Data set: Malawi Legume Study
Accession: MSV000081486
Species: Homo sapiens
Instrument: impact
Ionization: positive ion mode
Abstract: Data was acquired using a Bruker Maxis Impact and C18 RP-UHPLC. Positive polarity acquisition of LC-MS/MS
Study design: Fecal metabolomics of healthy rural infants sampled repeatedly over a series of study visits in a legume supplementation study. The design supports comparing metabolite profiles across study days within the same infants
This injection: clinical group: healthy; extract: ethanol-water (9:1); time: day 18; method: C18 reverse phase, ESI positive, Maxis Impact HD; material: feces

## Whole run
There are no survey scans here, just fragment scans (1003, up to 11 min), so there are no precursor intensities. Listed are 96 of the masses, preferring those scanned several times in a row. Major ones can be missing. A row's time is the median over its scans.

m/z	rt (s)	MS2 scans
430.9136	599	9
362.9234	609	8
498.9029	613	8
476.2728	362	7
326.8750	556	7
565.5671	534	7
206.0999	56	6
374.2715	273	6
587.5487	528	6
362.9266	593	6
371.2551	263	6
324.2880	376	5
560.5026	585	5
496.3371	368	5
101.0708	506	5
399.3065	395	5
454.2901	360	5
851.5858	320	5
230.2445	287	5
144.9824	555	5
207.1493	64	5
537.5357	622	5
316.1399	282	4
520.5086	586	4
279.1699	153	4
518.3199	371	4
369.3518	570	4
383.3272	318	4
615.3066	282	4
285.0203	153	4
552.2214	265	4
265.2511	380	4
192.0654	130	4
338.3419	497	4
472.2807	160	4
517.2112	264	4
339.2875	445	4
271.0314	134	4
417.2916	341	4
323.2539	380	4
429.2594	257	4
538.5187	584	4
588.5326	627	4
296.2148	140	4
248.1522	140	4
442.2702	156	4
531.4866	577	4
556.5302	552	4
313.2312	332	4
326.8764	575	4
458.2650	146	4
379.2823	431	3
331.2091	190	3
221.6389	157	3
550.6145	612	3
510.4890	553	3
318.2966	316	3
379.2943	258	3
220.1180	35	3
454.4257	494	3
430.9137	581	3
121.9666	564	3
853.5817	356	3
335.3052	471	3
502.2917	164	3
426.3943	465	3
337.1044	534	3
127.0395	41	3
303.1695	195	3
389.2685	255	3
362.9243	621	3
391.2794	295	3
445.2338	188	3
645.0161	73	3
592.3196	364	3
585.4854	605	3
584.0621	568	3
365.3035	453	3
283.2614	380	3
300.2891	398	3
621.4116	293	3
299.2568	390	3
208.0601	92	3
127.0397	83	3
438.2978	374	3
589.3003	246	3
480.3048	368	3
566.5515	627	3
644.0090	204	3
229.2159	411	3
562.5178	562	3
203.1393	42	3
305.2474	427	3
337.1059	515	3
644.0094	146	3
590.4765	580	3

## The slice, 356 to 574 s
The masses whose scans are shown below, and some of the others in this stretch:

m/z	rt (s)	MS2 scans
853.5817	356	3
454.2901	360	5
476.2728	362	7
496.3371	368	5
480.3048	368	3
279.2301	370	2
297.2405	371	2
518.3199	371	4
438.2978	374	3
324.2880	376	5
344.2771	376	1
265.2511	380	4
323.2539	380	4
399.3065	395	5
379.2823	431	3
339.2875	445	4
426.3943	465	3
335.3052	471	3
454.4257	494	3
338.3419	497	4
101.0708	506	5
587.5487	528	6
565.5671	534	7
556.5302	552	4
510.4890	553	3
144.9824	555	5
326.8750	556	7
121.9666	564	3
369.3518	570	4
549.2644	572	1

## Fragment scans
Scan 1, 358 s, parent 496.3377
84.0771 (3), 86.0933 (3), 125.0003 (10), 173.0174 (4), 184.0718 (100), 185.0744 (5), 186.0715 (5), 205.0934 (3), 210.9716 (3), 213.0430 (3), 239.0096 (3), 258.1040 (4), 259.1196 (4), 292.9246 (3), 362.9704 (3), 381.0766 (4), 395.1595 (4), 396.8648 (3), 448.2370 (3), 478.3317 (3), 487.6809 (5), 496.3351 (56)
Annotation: No confident formula. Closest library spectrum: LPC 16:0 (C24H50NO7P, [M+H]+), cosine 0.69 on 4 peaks; too weak to name it.

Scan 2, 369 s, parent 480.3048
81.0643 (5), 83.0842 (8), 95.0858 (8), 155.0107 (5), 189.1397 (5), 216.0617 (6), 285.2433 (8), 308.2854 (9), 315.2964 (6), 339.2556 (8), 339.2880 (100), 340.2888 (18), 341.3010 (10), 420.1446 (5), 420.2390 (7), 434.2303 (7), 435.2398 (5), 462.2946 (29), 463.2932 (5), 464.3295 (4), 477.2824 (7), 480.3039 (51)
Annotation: Precursor loses H2O to 462.2946, C2H8NO4P to 339.2880. Fragments with one fitting formula: 95.0858 C7H11+. No confident formula. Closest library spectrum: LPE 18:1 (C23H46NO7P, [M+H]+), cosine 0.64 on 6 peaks; too weak to name it.

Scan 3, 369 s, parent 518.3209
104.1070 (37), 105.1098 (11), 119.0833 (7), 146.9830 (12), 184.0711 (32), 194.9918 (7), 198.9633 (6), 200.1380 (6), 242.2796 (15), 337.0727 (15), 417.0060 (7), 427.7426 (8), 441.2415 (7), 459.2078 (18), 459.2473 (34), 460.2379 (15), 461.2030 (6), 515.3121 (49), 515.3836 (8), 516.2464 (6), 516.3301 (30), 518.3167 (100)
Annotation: Precursor loses C3H9N to 459.2473. Fragments with one fitting formula: 104.1070 C5H14NO+. Possible markers: 104.1070 (choline). No confident formula. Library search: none.

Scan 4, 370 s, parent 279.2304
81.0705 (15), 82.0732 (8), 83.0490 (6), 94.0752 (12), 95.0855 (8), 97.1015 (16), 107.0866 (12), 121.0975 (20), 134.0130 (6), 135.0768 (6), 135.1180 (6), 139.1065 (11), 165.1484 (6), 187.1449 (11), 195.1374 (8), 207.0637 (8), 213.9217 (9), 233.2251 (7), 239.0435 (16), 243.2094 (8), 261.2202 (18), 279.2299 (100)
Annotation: Ion formula C18H31O2+; adduct and structure open. This scan alone may not settle the call.

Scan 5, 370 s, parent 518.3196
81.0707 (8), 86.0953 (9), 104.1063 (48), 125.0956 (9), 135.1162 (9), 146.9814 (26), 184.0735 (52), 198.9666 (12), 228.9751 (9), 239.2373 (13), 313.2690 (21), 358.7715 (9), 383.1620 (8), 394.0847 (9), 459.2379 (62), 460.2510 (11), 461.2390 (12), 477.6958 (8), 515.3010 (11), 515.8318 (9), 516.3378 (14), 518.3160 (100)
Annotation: Fragments with one fitting formula: 104.1063 C5H14NO+, 86.0953 C5H12N+, 81.0707 C6H9+. Possible markers: 104.1063 (choline). Tentative formulas, best first: C24H50NNaO7P+ 0.20. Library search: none. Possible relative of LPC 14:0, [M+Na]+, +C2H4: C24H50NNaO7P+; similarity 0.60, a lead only.

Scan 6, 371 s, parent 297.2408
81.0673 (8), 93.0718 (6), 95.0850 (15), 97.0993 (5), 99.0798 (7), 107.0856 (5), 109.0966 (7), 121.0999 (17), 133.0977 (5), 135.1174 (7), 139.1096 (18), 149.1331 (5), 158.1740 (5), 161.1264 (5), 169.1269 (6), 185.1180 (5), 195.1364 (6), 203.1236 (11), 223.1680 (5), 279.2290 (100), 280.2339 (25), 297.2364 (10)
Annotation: Ion formula C18H33O3+; adduct and structure open. This scan alone may not settle the call.

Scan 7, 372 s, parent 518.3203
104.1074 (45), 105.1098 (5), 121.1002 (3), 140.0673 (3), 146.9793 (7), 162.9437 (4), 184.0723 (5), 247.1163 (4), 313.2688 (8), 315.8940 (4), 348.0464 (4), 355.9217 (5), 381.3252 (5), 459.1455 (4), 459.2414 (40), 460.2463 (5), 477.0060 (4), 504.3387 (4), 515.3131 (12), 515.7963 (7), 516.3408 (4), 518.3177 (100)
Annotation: A weak lead: LPC 16:0, C24H50NO7P, [M+Na]+.

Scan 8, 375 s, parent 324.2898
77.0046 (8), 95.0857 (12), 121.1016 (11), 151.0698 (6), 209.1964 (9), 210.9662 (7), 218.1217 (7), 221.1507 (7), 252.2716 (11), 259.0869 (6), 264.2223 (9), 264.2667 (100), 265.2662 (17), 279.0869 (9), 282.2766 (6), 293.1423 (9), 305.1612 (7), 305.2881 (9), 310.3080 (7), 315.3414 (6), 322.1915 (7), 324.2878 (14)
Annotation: Ion formula C20H38NO2+; adduct and structure open.
Peaks:
  324.2878 = C20H38NO2+ (precursor)
  264.2667 = C18H34N+
  121.1016 = C9H13+
  95.0857 = C7H11+

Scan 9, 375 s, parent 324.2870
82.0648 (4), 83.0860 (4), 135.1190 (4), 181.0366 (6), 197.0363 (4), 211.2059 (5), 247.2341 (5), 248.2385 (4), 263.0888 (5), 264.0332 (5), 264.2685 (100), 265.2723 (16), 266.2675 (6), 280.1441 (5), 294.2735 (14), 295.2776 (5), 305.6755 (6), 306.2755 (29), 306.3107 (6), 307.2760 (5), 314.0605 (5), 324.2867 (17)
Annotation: Precursor loses H2O to 306.2755. Tentative formulas, best first: C18H39NNaO2+ 0.08. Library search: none.

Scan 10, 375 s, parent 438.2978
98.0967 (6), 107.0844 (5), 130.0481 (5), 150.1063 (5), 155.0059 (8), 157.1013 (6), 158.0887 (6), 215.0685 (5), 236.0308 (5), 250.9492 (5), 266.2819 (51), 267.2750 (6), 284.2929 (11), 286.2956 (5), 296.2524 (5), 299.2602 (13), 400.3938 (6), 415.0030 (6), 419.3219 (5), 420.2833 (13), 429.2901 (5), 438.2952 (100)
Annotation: Best ion formula, uncertain: C21H45NO6P+.

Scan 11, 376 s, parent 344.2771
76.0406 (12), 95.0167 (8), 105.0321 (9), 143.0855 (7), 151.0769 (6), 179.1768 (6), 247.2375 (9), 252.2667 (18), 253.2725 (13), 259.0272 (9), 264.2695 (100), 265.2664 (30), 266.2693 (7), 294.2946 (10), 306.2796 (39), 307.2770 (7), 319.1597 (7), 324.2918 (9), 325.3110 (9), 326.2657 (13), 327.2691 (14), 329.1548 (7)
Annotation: Best ion formula, uncertain: C19H38NO4+. This scan alone may not settle the call.
Peaks:
  264.2695 = C18H34N+
  252.2667 = C17H34N+
  143.0855 = C11H11+
  76.0406 = C2H6NO2+

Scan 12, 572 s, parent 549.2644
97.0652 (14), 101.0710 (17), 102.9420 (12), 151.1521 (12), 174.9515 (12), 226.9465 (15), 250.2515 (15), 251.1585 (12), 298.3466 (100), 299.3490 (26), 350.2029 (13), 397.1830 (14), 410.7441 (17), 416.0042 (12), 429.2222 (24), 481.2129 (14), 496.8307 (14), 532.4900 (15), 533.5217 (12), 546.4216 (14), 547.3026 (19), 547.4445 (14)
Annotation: Fragments with one fitting formula: 101.0710 C4H9N2O+. No confident formula. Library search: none.

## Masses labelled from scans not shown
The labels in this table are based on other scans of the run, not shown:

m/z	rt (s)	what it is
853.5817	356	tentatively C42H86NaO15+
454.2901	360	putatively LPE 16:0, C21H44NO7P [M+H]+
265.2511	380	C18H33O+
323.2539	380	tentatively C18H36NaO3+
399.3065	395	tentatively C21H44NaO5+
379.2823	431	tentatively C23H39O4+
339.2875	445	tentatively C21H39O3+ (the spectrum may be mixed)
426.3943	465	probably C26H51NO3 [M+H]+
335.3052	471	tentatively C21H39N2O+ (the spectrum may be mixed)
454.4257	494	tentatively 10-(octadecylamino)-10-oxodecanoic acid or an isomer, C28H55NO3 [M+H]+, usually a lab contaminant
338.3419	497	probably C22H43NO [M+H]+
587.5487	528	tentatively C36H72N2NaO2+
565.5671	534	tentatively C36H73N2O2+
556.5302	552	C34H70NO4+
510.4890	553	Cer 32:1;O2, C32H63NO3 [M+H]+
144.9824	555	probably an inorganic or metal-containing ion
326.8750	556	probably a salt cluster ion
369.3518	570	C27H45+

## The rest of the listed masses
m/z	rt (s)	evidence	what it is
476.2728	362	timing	probably [M+Na]+ of the molecule that gives 454.2901 (putatively LPE 16:0)
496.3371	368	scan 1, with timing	probably [M+H]+ of the molecule that gives 518.3199 (tentatively LPC 16:0)
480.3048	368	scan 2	unassigned
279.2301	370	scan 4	probably C18H31O2+
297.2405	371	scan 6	probably C18H33O3+
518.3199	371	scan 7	tentatively LPC 16:0, C24H50NO7P [M+Na]+
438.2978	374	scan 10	tentatively C21H45NO6P+
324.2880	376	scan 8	C20H38NO2+
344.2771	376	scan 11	tentatively C19H38NO4+
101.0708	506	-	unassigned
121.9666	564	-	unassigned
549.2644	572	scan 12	unassigned

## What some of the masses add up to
- At 360 s, 2 masses probably come from one molecule, putatively LPE 16:0 (C21H44NO7P): 454.2901 [M+H]+ and 476.2728 [M+Na]+.
- At 371 s, 2 masses probably come from one molecule, tentatively LPC 16:0 (C24H50NO7P): 518.3199 [M+Na]+ and 496.3371 [M+H]+.